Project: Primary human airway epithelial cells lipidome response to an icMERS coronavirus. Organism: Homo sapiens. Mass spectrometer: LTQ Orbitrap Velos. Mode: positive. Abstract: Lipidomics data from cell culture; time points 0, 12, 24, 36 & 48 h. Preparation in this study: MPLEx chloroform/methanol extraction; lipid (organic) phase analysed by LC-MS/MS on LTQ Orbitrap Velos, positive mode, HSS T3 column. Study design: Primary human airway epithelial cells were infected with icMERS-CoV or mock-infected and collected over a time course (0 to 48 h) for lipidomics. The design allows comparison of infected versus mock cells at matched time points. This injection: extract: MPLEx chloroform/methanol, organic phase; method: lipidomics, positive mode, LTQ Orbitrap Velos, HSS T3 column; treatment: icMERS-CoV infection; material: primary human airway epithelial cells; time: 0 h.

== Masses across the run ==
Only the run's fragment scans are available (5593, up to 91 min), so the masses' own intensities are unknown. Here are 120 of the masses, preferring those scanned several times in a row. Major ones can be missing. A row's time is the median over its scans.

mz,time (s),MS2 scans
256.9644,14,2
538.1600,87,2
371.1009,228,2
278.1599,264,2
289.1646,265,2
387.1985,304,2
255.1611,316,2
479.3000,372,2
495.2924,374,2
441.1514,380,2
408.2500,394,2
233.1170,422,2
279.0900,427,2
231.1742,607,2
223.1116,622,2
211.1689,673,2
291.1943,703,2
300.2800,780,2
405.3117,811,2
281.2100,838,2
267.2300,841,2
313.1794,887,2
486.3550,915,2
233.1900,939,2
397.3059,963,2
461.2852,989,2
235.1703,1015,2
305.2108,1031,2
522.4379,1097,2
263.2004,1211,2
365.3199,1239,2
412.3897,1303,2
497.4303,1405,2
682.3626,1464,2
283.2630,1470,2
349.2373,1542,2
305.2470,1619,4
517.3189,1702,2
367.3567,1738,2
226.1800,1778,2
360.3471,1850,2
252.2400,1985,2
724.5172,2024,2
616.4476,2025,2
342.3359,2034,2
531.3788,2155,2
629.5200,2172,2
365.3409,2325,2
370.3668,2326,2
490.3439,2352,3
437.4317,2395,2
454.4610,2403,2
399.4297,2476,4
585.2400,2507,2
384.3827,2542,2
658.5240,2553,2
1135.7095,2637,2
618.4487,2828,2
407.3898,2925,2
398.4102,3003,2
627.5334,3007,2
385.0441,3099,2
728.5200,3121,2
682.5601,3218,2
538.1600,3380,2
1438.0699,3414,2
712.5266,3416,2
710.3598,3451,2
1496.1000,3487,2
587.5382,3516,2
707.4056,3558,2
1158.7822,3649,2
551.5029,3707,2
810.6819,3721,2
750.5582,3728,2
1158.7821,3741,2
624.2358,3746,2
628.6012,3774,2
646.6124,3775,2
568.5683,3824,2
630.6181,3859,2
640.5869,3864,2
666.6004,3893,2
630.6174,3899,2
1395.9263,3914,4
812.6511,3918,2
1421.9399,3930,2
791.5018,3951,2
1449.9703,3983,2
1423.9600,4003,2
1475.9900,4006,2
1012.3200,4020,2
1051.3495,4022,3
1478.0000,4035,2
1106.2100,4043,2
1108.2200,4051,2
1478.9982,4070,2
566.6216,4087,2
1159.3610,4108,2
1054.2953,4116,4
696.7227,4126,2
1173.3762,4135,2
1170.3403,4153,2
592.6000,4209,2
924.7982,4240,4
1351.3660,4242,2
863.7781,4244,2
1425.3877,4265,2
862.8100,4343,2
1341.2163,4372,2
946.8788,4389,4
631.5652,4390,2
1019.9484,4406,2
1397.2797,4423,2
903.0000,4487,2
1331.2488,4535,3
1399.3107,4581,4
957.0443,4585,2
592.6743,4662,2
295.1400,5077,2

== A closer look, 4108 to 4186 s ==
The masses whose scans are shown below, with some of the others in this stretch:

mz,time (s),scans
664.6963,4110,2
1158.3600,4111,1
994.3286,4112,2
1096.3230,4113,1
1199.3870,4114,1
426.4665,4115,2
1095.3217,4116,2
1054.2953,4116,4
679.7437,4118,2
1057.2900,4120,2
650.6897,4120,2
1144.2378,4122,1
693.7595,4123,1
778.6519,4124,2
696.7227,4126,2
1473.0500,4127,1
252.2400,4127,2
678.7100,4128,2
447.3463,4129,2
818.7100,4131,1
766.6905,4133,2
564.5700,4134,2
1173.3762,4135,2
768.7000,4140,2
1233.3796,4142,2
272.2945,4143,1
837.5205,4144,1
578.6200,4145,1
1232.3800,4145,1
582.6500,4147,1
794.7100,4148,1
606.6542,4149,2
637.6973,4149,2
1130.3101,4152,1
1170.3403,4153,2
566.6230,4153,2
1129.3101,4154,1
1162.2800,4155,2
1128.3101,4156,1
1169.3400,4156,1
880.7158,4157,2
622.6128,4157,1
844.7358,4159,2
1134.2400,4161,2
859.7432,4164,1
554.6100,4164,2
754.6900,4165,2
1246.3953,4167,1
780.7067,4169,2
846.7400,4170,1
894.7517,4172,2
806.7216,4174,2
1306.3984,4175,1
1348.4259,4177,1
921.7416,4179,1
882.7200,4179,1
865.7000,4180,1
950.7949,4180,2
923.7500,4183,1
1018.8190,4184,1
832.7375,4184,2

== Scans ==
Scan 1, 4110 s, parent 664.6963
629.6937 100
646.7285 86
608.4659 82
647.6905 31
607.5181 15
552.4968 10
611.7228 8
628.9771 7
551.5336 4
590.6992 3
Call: The ion is C44H90NO2+. A better scan would help confirm this. Some main peaks are unassigned, so the spectrum may be mixed.

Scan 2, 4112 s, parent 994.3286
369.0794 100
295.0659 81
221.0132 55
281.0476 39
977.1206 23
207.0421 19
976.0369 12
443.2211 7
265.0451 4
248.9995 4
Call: Likely siloxane background ion. A better scan would help confirm this. Confidence 0.93.

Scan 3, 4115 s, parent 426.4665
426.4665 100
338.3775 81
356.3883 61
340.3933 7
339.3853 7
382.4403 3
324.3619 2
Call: The ion is C28H60NO+. Confidence 0.98.
Peaks: m/z 338.3775 C23H48N+ loss of C5H12O | m/z 340.3933 C23H50N+ loss of C5H10O | m/z 356.3883 C23H50NO+ loss of C5H10 | m/z 382.4403 C26H56N+ loss of C2H4O | m/z 426.4665 precursor

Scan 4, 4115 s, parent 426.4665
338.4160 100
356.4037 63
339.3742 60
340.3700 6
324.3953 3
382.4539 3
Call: The ion is C28H60NO+. A better scan would help confirm this. Some main peaks are unassigned, so the spectrum may be mixed.

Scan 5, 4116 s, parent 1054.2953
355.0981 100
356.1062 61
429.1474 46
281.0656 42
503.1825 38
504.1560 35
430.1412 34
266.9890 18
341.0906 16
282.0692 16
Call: Likely siloxane background ion. A better scan would help confirm this. Confidence 0.93.

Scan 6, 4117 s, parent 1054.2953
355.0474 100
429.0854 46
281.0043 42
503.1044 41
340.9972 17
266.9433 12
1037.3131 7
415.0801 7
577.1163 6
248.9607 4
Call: Likely siloxane background ion. A better scan would help confirm this. Confidence 0.93.

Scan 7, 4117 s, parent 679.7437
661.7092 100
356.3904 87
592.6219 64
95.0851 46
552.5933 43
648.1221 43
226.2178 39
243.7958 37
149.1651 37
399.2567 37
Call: Likely inorganic or metal-containing ion. Confidence 0.65.

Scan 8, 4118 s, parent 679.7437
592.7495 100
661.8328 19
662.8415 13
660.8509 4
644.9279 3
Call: Likely inorganic or metal-containing ion. Confidence 0.65.

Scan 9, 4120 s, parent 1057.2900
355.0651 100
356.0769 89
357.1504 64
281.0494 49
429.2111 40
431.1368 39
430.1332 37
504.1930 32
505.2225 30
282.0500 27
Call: Likely siloxane background ion. A better scan would help confirm this. Confidence 0.93.

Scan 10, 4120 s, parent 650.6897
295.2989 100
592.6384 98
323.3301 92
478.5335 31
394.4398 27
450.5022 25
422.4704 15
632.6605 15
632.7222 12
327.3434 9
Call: Unassigned.

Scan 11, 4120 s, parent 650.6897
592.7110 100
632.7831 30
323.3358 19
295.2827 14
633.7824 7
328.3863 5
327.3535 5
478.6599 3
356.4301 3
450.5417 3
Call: Likely inorganic or metal-containing ion. Confidence 0.65.

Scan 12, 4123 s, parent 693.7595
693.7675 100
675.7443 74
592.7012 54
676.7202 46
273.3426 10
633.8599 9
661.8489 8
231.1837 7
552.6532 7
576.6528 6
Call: Likely inorganic or metal-containing ion. Confidence 0.65.

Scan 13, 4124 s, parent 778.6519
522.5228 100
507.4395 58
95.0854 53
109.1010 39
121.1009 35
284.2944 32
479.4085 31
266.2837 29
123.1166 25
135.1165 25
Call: Fragments with one fitting formula: 135.1165 C10H15+, 123.1166 C9H15+, 121.1009 C9H13+, 109.1010 C8H13+, 95.0854 C7H11+.

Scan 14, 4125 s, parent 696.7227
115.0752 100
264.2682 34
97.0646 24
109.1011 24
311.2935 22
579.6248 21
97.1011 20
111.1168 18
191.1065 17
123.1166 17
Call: Formula candidates: C45H94NO3+, score 0.68. Under C45H94NO3+: peaks explained: 311.2935 C20H39O2+, 264.2682 C18H34N+, 123.1166 C9H15+, 115.0752 C6H11O2+, 111.1168 C8H15+, 109.1011 C8H13+, 97.1011 C7H13+, 97.0646 C6H9O+.

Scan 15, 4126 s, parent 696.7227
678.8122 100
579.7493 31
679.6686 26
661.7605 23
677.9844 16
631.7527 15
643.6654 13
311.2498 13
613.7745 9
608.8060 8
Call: Likely inorganic or metal-containing ion. Confidence 0.65.

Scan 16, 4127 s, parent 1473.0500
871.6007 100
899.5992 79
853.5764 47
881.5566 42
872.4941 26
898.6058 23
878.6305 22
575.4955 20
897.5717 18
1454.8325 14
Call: Best ion formula, uncertain: C81H152NO17P2+. Some main peaks are unassigned, so the spectrum may be mixed.

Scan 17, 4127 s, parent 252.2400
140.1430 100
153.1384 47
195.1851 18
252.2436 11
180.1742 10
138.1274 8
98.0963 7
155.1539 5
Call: Not annotated.

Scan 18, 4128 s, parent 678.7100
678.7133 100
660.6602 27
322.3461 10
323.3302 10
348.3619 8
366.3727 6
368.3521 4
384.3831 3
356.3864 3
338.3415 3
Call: Unassigned.

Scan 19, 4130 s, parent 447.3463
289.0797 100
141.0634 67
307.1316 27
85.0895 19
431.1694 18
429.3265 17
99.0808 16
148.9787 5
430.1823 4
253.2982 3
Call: Best ion formula, uncertain: C28H47O4+. Some main peaks are unassigned, so the spectrum may be mixed.

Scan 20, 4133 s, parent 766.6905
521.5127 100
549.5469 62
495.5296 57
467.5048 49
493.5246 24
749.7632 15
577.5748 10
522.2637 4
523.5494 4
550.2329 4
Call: The ion is C47H92NO6+. A better scan would help confirm this.

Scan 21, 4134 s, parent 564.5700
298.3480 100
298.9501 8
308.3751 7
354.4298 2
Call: Best ion formula, uncertain: C37H74NO2+.

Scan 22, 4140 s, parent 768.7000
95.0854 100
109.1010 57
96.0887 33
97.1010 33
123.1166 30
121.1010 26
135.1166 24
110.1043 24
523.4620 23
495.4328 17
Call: Fragments with one fitting formula: 135.1166 C10H15+, 123.1166 C9H15+, 121.1010 C9H13+, 109.1010 C8H13+, 97.1010 C7H13+, 95.0854 C7H11+.

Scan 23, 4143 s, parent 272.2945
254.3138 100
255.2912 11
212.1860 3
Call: Best ion formula, uncertain: C17H38NO+. Some main peaks are unassigned, so the spectrum may be mixed.

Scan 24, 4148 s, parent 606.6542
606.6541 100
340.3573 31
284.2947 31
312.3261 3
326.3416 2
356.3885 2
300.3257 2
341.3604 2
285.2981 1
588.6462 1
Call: Best ion formula, uncertain: C41H84NO+. Confidence 0.67.
Peaks: m/z 284.2947 C18H38NO+ | m/z 300.3257 C19H42NO+ | m/z 312.3261 C20H42NO+ | m/z 326.3416 C21H44NO+ | m/z 340.3573 C22H46NO+ | m/z 356.3885 C23H50NO+ | m/z 588.6462 C41H82N+ loss of H2O | m/z 606.6541 precursor
Chance of each structure for C41H83NO [M+H]+: CCCCCCCCCCCCCCCCCCCCCC(=O)NCCCCCCCCCCCCCCCCCCC (in silico), p=7% | CCCCCCCCCCCCCCCCCCCCCCCNC(=O)CCCCCCCCCCCCCCCCC (in silico), p=5% | not listed, p=88%

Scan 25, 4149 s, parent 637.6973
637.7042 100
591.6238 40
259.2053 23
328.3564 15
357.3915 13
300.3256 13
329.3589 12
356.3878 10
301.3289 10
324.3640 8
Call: Not annotated.

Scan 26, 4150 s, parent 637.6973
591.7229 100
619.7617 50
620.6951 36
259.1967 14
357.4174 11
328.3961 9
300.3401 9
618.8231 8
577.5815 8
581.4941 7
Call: Likely inorganic or metal-containing ion. Confidence 0.65.

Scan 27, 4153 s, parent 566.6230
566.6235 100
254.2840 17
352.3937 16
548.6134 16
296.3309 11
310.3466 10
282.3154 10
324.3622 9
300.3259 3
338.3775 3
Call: C38H80NO+; most likely C38H79NO as [M+H]+. No structure assigned. Confidence 0.95.
Peaks: m/z 254.2840 C17H36N+ | m/z 282.3154 C19H40N+ | m/z 296.3309 C20H42N+ | m/z 300.3259 C19H42NO+ | m/z 310.3466 C21H44N+ | m/z 324.3622 C22H46N+ | m/z 338.3775 C23H48N+ | m/z 352.3937 C24H50N+ | m/z 548.6134 C38H78N+ loss of H2O | m/z 566.6235 precursor

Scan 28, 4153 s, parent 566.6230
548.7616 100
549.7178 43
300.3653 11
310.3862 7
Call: Likely inorganic or metal-containing ion. Confidence 0.80.

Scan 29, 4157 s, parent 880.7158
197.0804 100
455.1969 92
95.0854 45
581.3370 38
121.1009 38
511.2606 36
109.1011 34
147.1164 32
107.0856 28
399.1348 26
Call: Fragments with one fitting formula: 147.1164 C11H15+, 121.1009 C9H13+, 109.1011 C8H13+, 107.0856 C8H11+, 95.0854 C7H11+.

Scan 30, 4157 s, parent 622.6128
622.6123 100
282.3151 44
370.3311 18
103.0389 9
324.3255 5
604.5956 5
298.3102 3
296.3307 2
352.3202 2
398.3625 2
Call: Formula candidates: C40H80NO3+, score 0.70. The first would be C40H79NO3 as [M+H]+. Under C40H80NO3+: fragment formulas: 398.3625 C24H48NO3+, 370.3311 C22H44NO3+, 352.3202 C22H42NO2+, 324.3255 C21H42NO+, 298.3102 C19H40NO+, 296.3307 C20H42N+, 282.3151 C19H40N+, 103.0389 C4H7O3+.

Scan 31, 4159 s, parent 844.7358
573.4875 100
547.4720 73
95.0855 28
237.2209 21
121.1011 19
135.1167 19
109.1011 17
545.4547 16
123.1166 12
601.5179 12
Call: [M+NH4]+ of TG 50:4, C53H94O6 (rule-based lipid annotation).
Peaks: m/z 95.0855 C7H11+ | m/z 109.1011 C8H13+ | m/z 121.1011 C9H13+ | m/z 123.1166 C9H15+ | m/z 135.1167 C10H15+ | m/z 237.2209 C16H29O+ | m/z 545.4547 C35H61O4+ | m/z 547.4720 C35H63O4+ | m/z 573.4875 C37H65O4+ | m/z 601.5179 C39H69O4+

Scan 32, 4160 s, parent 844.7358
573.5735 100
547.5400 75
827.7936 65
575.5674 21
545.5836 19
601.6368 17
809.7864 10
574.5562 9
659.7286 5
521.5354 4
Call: The ion is C53H98NO6+. A better scan would help confirm this.

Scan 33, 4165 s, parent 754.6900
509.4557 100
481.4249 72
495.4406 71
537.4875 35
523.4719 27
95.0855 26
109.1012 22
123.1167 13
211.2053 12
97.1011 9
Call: [M+NH4]+ of TG 43:0, C46H88O6 (rule-based lipid annotation). Only the total of carbons and double bonds is known.
Peaks: m/z 95.0855 C7H11+ | m/z 97.1011 C7H13+ | m/z 109.1012 C8H13+ | m/z 123.1167 C9H15+ | m/z 211.2053 C14H27O+ | m/z 481.4249 C30H57O4+ | m/z 495.4406 C31H59O4+ | m/z 509.4557 C32H61O4+ | m/z 523.4719 C33H63O4+ | m/z 537.4875 C34H65O4+

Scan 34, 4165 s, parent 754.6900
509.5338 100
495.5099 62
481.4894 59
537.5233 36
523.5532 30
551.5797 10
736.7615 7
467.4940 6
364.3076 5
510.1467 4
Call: The ion is C46H92NO6+. A better scan would help confirm this.

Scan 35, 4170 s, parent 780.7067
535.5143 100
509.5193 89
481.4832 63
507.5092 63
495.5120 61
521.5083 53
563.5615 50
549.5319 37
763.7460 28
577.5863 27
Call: The ion is C48H94NO6+. A better scan would help confirm this.

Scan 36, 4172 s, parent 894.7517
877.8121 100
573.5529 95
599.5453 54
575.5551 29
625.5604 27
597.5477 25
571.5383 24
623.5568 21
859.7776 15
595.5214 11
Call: Best ion formula, uncertain: C57H100NO6+.

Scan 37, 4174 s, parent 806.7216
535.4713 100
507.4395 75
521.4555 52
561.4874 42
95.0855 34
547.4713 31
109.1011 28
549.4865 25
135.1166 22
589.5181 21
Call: Level 3: TG 47:2 | C50H92O6 | [M+NH4]+.
Peaks: m/z 95.0855 C7H11+ | m/z 109.1011 C8H13+ | m/z 135.1166 C10H15+ | m/z 507.4395 C32H59O4+ | m/z 521.4555 C33H61O4+ | m/z 535.4713 C34H63O4+ | m/z 547.4713 C35H63O4+ | m/z 549.4865 C35H65O4+ | m/z 561.4874 C36H65O4+ | m/z 589.5181 C38H69O4+

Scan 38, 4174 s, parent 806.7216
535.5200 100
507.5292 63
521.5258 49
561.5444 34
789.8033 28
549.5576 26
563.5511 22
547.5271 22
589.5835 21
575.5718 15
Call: Best ion formula, uncertain: C50H96NO6+.

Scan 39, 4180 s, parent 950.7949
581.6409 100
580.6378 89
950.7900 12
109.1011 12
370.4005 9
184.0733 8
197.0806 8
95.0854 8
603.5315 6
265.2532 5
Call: Fragments with one fitting formula: 109.1011 C8H13+, 95.0854 C7H11+.

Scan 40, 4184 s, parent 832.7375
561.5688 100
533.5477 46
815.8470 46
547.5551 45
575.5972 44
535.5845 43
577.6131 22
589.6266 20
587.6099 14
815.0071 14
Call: Best ion formula, uncertain: C52H98NO6+.

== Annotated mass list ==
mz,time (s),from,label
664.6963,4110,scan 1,probably C44H90NO2+ (the spectrum may be mixed)
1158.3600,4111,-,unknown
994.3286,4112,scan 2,probably a siloxane background ion
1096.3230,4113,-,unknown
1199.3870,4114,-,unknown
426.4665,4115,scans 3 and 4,C28H60NO+
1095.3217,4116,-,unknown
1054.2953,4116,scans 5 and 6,probably a siloxane background ion
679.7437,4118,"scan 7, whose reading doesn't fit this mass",unknown
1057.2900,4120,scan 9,probably a siloxane background ion
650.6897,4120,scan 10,unknown
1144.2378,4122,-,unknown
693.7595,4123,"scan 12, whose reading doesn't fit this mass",unknown
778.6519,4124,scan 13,unknown
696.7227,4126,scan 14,unknown
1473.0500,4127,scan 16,tentatively C81H152NO17P2+ (the spectrum may be mixed)
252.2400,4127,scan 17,unknown
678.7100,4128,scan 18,unknown
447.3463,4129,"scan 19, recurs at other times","tentatively C28H47O4+ (the spectrum may be mixed) (perhaps background, or a peak's tail)"
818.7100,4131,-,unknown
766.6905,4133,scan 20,probably C47H92NO6+
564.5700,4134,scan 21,tentatively C37H74NO2+
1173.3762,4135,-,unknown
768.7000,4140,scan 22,unknown
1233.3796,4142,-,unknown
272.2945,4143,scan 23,tentatively C17H38NO+ (the spectrum may be mixed)
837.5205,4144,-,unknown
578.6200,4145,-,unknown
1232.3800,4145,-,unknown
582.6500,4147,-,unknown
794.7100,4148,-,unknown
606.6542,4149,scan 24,tentatively C41H84NO+
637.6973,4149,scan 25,unknown
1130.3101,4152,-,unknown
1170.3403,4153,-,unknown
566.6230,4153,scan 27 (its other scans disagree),probably C38H79NO [M+H]+
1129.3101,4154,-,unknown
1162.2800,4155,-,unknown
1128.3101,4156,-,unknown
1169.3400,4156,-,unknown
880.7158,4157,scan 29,unknown
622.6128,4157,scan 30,unknown
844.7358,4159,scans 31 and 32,"TG 50:4, C53H94O6 [M+NH4]+"
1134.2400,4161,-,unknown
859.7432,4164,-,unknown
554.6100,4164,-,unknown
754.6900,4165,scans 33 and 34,"TG 43:0, C46H88O6 [M+NH4]+"
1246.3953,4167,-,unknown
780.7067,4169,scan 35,probably C48H94NO6+
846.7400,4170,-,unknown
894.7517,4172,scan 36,tentatively C57H100NO6+
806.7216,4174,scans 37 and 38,"TG 47:2, C50H92O6 [M+NH4]+"
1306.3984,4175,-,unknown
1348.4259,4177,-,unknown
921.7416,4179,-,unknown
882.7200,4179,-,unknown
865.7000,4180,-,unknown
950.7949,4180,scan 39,unknown
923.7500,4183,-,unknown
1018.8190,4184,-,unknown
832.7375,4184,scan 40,tentatively C52H98NO6+